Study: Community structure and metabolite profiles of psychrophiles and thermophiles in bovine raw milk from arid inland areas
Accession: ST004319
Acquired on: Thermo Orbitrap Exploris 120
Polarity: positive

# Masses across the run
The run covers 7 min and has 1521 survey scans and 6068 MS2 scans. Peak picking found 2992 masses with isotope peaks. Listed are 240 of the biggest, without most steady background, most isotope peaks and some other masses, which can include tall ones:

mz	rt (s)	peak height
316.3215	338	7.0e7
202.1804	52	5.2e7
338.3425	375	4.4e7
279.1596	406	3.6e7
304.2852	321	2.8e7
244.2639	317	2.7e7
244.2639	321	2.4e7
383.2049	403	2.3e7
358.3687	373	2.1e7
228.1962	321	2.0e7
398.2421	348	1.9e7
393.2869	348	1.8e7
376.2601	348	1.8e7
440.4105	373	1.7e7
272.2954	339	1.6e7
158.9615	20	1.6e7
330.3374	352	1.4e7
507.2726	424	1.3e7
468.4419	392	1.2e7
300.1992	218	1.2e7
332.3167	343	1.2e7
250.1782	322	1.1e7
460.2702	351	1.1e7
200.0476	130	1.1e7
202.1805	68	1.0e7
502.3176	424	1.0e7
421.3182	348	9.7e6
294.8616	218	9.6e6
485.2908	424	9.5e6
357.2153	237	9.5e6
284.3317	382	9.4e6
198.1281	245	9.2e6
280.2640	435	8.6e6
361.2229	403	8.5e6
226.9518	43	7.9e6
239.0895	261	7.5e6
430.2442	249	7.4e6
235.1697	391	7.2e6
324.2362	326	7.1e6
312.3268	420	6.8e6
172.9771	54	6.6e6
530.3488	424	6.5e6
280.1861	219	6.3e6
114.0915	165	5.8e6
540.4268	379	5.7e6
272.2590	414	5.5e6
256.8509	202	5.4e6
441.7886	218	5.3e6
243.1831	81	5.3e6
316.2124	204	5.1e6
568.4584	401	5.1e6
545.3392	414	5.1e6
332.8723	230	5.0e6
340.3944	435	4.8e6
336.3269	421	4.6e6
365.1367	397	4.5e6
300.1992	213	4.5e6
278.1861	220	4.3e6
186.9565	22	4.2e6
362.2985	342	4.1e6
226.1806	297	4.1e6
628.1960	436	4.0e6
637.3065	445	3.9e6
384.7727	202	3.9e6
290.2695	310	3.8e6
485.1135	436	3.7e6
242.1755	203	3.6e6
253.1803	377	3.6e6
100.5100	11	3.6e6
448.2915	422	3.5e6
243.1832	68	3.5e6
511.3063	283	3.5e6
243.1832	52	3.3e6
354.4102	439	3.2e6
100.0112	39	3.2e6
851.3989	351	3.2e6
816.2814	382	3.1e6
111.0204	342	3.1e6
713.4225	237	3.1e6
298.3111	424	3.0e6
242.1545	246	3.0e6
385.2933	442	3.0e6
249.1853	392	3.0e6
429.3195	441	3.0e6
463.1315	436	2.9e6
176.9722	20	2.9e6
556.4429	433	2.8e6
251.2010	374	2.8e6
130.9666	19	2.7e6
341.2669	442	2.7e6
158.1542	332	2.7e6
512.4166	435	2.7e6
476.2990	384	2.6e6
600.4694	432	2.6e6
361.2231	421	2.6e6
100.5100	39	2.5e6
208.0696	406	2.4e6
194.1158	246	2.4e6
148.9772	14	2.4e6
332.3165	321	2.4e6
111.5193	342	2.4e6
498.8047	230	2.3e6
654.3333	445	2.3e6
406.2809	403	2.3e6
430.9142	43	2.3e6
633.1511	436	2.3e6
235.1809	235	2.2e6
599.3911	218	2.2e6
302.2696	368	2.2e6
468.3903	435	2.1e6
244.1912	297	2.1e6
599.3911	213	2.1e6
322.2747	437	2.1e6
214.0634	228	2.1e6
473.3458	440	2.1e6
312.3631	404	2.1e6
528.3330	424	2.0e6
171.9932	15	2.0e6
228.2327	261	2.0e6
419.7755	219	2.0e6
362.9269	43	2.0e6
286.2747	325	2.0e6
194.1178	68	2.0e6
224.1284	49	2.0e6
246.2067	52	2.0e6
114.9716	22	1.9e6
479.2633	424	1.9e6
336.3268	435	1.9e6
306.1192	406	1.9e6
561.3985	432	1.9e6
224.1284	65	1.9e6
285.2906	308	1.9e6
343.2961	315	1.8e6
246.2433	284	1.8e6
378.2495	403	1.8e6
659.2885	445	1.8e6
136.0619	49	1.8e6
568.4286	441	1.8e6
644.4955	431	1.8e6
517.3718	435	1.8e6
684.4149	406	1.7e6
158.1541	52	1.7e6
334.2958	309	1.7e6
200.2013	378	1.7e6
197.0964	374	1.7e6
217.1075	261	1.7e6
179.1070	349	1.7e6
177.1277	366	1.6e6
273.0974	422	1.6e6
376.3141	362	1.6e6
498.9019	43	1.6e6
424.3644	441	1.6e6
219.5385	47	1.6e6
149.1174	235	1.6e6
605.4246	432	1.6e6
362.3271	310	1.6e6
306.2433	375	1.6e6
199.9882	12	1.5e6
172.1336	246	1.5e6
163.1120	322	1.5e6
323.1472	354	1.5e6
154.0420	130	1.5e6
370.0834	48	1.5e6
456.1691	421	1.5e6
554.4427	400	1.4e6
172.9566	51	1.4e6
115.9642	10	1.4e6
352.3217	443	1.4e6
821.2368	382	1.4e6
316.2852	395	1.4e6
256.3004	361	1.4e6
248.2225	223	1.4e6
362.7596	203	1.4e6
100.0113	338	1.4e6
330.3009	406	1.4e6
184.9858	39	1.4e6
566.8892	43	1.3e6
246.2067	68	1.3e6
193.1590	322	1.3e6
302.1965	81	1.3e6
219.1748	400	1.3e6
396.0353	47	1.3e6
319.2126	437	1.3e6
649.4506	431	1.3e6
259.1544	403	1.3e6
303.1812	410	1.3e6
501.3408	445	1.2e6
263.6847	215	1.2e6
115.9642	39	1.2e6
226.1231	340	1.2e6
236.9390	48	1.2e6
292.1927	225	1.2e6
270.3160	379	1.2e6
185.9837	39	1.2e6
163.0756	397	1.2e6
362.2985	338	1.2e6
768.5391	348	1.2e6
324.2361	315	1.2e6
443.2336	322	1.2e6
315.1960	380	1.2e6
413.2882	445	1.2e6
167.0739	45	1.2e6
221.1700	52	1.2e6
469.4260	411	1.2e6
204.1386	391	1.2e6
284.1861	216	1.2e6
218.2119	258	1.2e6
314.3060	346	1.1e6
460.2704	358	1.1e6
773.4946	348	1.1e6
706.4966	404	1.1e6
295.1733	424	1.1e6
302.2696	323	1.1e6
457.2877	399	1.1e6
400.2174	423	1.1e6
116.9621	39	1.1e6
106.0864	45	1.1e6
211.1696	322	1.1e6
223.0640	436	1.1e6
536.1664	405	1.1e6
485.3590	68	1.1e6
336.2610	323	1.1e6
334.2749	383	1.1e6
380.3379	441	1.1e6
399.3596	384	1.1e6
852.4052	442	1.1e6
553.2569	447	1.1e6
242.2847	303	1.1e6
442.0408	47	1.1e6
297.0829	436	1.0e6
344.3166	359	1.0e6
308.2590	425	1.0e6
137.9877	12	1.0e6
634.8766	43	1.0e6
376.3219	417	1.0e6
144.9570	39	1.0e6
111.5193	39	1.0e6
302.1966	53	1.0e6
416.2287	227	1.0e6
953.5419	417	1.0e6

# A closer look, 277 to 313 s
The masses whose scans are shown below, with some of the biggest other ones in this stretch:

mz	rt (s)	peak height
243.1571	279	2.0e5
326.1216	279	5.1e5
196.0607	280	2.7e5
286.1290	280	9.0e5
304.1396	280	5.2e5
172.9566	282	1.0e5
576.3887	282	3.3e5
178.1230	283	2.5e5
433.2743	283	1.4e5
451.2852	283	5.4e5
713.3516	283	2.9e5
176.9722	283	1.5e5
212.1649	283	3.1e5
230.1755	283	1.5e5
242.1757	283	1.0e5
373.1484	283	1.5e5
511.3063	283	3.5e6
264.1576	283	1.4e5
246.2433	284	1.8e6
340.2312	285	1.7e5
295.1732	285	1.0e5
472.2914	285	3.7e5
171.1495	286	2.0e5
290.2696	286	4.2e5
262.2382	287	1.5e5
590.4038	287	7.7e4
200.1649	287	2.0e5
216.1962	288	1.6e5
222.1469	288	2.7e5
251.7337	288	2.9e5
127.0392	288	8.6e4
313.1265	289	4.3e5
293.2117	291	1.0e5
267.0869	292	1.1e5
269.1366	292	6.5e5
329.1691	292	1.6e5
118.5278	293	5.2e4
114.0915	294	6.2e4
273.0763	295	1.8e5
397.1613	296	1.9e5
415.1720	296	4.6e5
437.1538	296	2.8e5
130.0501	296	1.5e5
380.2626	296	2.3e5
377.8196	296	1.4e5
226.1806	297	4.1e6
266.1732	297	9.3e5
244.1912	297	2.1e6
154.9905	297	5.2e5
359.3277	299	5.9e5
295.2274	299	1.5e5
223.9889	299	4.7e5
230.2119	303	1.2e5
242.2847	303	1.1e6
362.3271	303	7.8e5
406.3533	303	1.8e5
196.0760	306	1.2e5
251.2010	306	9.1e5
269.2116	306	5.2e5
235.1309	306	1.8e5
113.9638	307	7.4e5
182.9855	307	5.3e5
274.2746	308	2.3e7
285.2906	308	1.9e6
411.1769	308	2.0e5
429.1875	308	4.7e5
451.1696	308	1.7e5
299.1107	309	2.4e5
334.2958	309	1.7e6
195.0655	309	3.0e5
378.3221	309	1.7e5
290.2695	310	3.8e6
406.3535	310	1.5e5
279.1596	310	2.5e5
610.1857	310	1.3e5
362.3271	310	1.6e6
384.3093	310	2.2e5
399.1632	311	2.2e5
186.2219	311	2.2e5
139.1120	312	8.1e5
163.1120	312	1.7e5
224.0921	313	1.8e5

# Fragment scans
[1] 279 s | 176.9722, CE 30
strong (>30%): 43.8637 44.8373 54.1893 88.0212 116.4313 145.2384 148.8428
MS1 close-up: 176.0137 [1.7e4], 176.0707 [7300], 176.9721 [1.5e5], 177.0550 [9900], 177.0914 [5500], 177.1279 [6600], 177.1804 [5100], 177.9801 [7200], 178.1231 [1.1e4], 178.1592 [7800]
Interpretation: Likely inorganic or metal-containing ion. A better scan would help confirm this. Confidence 0.78.

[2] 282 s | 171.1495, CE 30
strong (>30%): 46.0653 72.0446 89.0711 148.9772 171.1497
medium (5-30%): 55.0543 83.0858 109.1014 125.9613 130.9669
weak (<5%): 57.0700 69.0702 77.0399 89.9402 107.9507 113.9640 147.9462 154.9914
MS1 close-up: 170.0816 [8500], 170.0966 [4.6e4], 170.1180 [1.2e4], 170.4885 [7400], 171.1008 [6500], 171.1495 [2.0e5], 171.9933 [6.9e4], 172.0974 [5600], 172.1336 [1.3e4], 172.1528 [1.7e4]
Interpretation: Likely 3-Cyclohexyl-1,1-dimethylurea, CN(C)C(=O)NC1CCCCC1 (C9H18N2O, [M+H]+). Confidence 0.89. Class: Organic carbonic acids and derivatives.
Chance of each structure for C9H18N2O [M+H]+:
89% 3-Cyclohexyl-1,1-dimethylurea, CN(C)C(=O)NC1CCCCC1
11% other

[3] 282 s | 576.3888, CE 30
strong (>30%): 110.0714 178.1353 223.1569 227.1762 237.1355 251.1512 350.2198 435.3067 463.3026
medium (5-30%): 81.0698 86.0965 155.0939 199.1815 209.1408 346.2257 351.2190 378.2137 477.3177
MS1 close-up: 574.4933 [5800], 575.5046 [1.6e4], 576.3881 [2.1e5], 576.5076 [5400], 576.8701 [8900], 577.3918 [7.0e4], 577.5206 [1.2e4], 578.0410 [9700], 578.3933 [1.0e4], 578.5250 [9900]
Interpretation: Small ions: 110.0714 C5H8N3+, 86.0965 C5H12N+, 81.0698 C6H9+.

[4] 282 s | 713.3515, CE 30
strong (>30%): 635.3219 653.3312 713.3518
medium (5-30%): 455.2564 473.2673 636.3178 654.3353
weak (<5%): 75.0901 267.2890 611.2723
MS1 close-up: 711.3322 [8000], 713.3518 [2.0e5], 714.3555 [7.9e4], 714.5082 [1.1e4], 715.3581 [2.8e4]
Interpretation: Ion C37H54NaO12+, likely [M+Na]+ of C37H54O12; structure open. Confidence 0.73.

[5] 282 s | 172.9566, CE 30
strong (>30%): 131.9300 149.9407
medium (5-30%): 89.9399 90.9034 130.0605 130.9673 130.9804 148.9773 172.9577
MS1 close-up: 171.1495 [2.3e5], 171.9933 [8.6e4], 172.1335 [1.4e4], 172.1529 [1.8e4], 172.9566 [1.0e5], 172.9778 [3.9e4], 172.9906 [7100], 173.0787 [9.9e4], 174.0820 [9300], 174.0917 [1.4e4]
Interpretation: Likely inorganic or metal-containing ion. Confidence 0.80. The spectrum may be mixed.

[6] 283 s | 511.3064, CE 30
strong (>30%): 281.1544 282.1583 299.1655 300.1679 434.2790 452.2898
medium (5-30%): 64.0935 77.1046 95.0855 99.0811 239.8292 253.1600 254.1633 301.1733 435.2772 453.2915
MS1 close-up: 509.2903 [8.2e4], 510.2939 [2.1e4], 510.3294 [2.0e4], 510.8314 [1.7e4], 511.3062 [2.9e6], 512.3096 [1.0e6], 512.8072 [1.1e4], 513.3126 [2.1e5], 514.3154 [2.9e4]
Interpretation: Best ion formula, uncertain: C31H43O6+. A better scan would help confirm this.

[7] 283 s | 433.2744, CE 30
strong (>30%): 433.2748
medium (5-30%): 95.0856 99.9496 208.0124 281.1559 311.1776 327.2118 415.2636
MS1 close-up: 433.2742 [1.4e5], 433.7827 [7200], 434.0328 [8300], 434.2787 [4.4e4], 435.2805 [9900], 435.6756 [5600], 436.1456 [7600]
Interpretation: Best ion formula, uncertain: C29H37O3+. A better scan would help confirm this.

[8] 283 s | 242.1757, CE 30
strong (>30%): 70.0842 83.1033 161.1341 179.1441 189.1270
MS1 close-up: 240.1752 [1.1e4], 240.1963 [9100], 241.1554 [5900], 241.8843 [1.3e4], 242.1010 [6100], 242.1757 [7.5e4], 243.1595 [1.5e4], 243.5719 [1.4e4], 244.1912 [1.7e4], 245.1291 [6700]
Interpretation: Best ion formula, uncertain: C13H24NO3+. Much of the strong signal is not assigned to this ion.

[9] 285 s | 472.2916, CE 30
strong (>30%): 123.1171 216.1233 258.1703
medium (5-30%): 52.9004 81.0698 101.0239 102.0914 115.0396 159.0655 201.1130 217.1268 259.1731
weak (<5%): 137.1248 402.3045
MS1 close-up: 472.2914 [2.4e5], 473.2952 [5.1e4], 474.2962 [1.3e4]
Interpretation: Formula candidates: C24H42NO8+, score 0.87. Small ions: 159.0655 C7H11O4+, 123.1171 C9H15+, 115.0396 C5H7O3+, 101.0239 C4H5O3+, 81.0698 C6H9+.

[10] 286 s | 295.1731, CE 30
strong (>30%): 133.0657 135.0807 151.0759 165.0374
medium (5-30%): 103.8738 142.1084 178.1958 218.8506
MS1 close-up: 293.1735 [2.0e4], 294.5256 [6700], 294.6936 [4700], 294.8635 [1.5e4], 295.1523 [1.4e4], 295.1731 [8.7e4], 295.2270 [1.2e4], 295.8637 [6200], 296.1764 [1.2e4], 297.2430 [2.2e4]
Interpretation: Best ion formula, uncertain: C17H27O2S+. A better scan would help confirm this. Confidence 0.78.

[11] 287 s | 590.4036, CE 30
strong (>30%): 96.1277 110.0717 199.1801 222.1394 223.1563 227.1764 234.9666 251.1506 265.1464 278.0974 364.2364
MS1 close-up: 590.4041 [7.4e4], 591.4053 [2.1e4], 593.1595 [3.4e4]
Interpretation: Ion C30H52N7O5+, likely [M+H]+ of C30H51N7O5; structure open. A better scan would help confirm this. Confidence 0.81.

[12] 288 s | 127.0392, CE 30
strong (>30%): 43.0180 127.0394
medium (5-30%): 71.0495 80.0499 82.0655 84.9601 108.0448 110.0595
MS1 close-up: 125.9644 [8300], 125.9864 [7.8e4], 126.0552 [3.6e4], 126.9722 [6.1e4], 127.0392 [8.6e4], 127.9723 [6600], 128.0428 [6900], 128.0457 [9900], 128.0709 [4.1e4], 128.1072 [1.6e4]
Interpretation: Composition C6H7O3+; not identified further.

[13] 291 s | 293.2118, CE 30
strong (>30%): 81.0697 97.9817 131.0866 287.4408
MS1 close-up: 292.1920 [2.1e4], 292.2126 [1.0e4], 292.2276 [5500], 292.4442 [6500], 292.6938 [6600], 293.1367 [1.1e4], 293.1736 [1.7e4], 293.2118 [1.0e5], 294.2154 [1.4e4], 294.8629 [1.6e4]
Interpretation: Composition C18H29O3+; not identified further. Confidence 0.98. Class: Fatty Acyls. A better scan would help confirm this.

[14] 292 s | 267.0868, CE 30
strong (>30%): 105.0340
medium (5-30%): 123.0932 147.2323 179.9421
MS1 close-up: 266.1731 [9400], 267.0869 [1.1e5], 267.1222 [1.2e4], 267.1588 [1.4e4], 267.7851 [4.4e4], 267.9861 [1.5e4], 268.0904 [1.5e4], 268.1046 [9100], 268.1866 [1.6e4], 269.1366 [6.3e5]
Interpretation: Best ion formula, uncertain: C13H15O6+. Confidence 0.61.

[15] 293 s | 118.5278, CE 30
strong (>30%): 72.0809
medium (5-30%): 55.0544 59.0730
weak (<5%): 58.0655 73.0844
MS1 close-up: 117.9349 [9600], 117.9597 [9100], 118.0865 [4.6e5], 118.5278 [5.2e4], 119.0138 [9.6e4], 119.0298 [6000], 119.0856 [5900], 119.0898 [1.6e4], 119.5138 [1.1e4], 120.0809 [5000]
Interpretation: Unassigned. The spectrum may be mixed.

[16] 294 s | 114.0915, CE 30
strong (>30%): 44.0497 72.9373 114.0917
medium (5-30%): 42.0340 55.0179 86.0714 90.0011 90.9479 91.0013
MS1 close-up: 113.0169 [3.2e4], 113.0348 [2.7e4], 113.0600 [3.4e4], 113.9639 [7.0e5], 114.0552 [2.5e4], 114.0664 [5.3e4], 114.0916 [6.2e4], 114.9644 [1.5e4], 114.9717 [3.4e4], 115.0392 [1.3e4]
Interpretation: Best ion formula, uncertain: C6H12NO+. The spectrum may be mixed.

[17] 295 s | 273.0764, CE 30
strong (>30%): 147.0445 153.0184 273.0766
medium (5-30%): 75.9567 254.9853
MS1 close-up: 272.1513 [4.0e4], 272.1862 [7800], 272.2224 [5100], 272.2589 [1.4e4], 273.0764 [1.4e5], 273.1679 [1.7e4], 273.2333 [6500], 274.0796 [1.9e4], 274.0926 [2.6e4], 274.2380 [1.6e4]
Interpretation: Tentatively naringenin, O=C1CC(c2ccc(O)cc2)Oc2cc(O)cc(O)c21 or a related isomer (C15H12O5, [M+H]+). Confidence 0.53.

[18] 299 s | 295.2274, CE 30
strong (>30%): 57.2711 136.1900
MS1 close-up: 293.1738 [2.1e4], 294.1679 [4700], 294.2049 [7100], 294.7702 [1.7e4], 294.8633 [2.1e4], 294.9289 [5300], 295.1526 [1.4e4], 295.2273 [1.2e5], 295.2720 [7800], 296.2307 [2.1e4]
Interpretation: Composition C18H31O3+; not identified further. A better scan would help confirm this. Much of the strong signal is not assigned to this ion.

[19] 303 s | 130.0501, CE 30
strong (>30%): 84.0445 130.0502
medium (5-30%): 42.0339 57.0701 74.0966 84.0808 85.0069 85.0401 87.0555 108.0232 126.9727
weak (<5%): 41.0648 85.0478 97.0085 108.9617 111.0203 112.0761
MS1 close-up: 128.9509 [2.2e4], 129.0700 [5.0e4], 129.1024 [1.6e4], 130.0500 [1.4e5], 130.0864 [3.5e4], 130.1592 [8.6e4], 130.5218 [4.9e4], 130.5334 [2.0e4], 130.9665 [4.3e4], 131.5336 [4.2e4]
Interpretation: Likely Pyroglutamic acid, O=C1CCC(C(=O)O)N1 (C5H7NO3, [M+H]+). Confidence 0.72. Class: Carboxylic acids and derivatives. The spectrum may be mixed.
Chance of each structure for C5H7NO3 [M+H]+:
72% Pyroglutamic acid, O=C1CCC(C(=O)O)N1
28% other

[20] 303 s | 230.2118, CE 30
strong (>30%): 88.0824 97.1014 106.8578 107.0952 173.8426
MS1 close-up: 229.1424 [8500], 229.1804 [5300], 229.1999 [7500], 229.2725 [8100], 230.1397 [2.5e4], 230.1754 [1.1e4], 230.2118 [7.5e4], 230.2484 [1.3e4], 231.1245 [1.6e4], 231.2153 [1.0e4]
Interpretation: Best ion formula, uncertain: C13H28NO2+.

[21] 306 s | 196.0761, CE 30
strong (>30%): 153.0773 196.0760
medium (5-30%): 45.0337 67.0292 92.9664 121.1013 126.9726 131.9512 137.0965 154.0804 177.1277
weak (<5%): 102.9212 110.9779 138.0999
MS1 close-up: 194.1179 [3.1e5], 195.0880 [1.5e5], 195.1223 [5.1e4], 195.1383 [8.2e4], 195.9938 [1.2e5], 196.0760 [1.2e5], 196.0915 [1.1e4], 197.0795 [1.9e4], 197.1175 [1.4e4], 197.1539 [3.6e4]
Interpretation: Small ions: 121.1013 C9H13+, 45.0337 C2H5O+. The spectrum may be mixed.

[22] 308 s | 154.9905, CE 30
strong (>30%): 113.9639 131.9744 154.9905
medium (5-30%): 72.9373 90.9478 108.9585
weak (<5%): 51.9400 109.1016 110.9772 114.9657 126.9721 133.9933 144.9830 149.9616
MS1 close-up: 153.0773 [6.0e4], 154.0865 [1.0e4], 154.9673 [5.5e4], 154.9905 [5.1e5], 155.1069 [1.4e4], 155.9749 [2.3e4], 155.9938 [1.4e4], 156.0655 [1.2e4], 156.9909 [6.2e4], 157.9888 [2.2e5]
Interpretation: Likely inorganic or metal-containing ion. Confidence 0.80.

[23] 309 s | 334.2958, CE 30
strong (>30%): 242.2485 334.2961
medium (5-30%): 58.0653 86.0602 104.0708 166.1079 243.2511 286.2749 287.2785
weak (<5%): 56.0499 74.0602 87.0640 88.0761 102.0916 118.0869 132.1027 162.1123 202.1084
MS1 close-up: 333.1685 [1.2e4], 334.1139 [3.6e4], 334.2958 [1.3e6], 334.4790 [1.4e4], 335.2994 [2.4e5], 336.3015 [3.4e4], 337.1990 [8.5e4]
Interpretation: Ion C18H40NO4+, likely [M+H]+ of C18H39NO4; structure open. Confidence 0.92. Class: Organonitrogen compounds.
Chance of each structure for C18H39NO4 [M+H]+:
12% CCCCCCCCCCCC[N+]([O-])(CCO)CCOCCO (in silico)
11% 3-[2,3-dihydroxypropyl(dodecyl)amino]propane-1,2-diol, CCCCCCCCCCCCN(CC(O)CO)CC(O)CO
77% other

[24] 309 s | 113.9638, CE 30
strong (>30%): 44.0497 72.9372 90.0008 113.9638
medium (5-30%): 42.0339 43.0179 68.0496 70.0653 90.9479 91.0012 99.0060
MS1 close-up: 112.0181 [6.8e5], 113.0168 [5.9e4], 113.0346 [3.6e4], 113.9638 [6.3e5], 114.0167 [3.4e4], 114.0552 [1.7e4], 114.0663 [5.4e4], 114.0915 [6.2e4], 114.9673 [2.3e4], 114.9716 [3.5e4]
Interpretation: Likely iron adduct ion: FeC2H4NO+. A better scan would help confirm this. Confidence 0.95.

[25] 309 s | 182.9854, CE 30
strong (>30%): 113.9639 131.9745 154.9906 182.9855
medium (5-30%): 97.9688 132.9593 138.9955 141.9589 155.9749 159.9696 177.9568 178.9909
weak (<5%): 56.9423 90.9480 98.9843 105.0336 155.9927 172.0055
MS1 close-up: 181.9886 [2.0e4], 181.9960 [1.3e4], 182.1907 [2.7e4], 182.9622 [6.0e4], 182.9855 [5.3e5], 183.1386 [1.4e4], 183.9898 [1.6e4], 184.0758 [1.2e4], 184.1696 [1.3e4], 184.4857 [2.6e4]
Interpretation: Likely inorganic or metal-containing ion. Confidence 0.80.

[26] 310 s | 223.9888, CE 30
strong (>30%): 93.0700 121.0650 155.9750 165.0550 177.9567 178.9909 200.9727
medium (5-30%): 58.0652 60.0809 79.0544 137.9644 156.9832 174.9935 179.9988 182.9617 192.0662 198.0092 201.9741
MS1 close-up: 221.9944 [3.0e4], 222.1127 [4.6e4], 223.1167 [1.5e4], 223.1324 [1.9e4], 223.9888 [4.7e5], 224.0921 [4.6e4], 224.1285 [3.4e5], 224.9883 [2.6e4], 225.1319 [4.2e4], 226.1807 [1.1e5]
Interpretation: Neutral losses: CO2 to 179.9988.

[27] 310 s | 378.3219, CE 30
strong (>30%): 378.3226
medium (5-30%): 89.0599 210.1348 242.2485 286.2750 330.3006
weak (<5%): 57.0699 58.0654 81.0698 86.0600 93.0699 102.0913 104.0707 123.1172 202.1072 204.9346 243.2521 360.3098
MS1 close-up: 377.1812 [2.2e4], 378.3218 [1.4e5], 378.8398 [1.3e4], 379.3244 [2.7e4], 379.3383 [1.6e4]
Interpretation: Best ion formula, uncertain: C20H44NO5+. Confidence 0.88.

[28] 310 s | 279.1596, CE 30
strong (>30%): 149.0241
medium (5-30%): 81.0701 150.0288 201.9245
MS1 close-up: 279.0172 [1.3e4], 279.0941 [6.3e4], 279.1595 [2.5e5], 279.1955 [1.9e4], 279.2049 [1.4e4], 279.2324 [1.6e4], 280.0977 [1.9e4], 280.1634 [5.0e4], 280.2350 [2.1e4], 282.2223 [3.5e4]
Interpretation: Ion C16H23O4+, likely [M+H]+ of C16H22O4; structure open. Confidence 0.83. Class: Benzene and substituted derivatives.

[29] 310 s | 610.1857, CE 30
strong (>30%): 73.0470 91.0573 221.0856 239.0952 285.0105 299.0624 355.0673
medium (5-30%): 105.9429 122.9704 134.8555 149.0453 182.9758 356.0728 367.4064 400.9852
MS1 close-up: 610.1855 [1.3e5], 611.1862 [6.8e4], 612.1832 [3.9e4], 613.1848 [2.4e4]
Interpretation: Likely siloxane background ion. Confidence 0.95.

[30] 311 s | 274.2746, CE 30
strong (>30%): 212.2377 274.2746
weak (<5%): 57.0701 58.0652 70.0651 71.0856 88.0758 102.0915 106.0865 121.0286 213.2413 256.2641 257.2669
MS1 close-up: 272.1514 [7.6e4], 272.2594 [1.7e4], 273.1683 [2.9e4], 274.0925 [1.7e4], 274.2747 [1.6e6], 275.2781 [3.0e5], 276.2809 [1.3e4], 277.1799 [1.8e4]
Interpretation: Tentatively Lauryldiethanolamine, CCCCCCCCCCCCN(CCO)CCO or a related isomer (C16H35NO2, [M+H]+). Confidence 0.69. Class: Organonitrogen compounds.

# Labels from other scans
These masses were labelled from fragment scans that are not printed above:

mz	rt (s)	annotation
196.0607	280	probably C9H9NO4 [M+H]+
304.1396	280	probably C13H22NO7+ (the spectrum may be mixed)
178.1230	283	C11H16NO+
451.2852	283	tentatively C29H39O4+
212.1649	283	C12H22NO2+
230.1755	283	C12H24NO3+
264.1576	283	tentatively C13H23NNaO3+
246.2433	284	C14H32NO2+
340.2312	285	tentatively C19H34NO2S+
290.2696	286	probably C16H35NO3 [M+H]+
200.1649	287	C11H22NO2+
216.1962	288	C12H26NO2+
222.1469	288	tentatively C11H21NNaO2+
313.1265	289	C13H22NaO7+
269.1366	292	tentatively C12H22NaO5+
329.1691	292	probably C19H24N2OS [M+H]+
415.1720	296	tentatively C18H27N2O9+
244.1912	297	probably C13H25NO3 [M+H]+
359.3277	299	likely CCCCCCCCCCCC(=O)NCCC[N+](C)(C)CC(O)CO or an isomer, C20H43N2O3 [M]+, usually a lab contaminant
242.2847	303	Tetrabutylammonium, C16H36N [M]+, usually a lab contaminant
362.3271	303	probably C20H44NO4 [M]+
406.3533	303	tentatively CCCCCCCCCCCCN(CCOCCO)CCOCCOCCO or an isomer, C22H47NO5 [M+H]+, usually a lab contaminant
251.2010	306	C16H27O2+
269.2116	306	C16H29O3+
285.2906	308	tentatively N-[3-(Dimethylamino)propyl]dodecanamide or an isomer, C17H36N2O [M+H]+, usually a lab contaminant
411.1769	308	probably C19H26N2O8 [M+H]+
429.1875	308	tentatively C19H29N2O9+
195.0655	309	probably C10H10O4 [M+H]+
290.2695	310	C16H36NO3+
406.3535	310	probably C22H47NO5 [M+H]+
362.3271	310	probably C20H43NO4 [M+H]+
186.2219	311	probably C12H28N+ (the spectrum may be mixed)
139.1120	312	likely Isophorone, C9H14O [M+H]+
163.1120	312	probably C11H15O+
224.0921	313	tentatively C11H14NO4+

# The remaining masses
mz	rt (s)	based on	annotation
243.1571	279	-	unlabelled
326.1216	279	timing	probably [M+Na]+ of the molecule that gives 304.1396 (C13H21NO7)
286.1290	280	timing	probably [M+H-H2O]+ of the molecule that gives 304.1396 (C13H21NO7)
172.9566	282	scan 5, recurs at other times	probably an inorganic or metal-containing ion (perhaps background, or a peak's tail)
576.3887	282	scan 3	unlabelled
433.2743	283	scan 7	tentatively C29H37O3+
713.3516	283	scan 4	probably C37H54O12 [M+Na]+
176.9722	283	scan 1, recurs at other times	probably an inorganic or metal-containing ion (perhaps background, or a peak's tail)
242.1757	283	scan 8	tentatively C13H24NO3+ (the spectrum may be mixed)
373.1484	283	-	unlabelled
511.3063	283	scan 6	tentatively C31H43O6+
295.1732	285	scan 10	tentatively C17H27O2S+
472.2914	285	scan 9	unlabelled
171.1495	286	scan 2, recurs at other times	likely 3-Cyclohexyl-1,1-dimethylurea, C9H18N2O [M+H]+ (perhaps background, or a peak's tail)
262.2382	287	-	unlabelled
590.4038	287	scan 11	probably C30H51N7O5 [M+H]+
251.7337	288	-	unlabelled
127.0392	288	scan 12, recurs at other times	probably C6H7O3+ (perhaps background, or a peak's tail)
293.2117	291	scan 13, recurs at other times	probably C18H29O3+ (perhaps background, or a peak's tail)
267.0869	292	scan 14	tentatively C13H15O6+
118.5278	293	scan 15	unlabelled
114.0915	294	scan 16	tentatively C6H12NO+ (the spectrum may be mixed)
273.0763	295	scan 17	tentatively naringenin or an isomer, C15H12O5 [M+H]+
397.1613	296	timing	probably [M+H-H2O]+ of the molecule that gives 415.1720 (tentatively C18H26N2O9)
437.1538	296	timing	probably [M+Na]+ of the molecule that gives 415.1720 (tentatively C18H26N2O9)
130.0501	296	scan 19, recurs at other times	likely Pyroglutamic acid, C5H7NO3 [M+H]+ (the spectrum may be mixed) (perhaps background, or a peak's tail)
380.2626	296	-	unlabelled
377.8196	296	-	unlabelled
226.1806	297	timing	probably [M+H-H2O]+ of the molecule that gives 244.1912 (C13H25NO3)
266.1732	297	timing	probably [M+Na]+ of the molecule that gives 244.1912 (C13H25NO3)
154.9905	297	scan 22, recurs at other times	probably an inorganic or metal-containing ion (perhaps background, or a peak's tail)
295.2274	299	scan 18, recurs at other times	probably C18H31O3+ (the spectrum may be mixed) (perhaps background, or a peak's tail)
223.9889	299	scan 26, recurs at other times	unlabelled (perhaps background, or a peak's tail)
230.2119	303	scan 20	tentatively C13H28NO2+
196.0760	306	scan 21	unlabelled
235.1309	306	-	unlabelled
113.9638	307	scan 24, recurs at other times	probably an iron adduct ion (perhaps background, or a peak's tail)
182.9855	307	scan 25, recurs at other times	probably an inorganic or metal-containing ion (perhaps background, or a peak's tail)
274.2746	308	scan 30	tentatively Lauryldiethanolamine or an isomer, C16H35NO2 [M+H]+, usually a lab contaminant
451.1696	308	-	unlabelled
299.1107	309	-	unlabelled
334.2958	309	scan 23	probably C18H39NO4 [M+H]+
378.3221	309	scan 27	tentatively C20H44NO5+
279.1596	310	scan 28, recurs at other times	probably C16H22O4 [M+H]+ (perhaps background, or a peak's tail)
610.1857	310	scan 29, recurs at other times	probably a siloxane background ion (perhaps background, or a peak's tail)
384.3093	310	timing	probably [M+Na]+ of the molecule that gives 362.3271 (C20H43NO4)
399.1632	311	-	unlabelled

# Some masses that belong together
- At 280 s, 3 masses probably come from one molecule, C13H21NO7: 304.1396 [M+H]+, 326.1216 [M+Na]+ and 286.1290 [M+H-H2O]+.
- At 296 s, 3 masses probably come from one molecule, C18H26N2O9: 415.1720 [M+H]+, 437.1538 [M+Na]+ and 397.1613 [M+H-H2O]+.
- At 297 s, 3 masses probably come from one molecule, C13H25NO3: 244.1912 [M+H]+, 266.1732 [M+Na]+ and 226.1806 [M+H-H2O]+.
- At 310 s, 2 masses probably come from one molecule, C20H43NO4: 362.3271 [M+H]+ and 384.3093 [M+Na]+.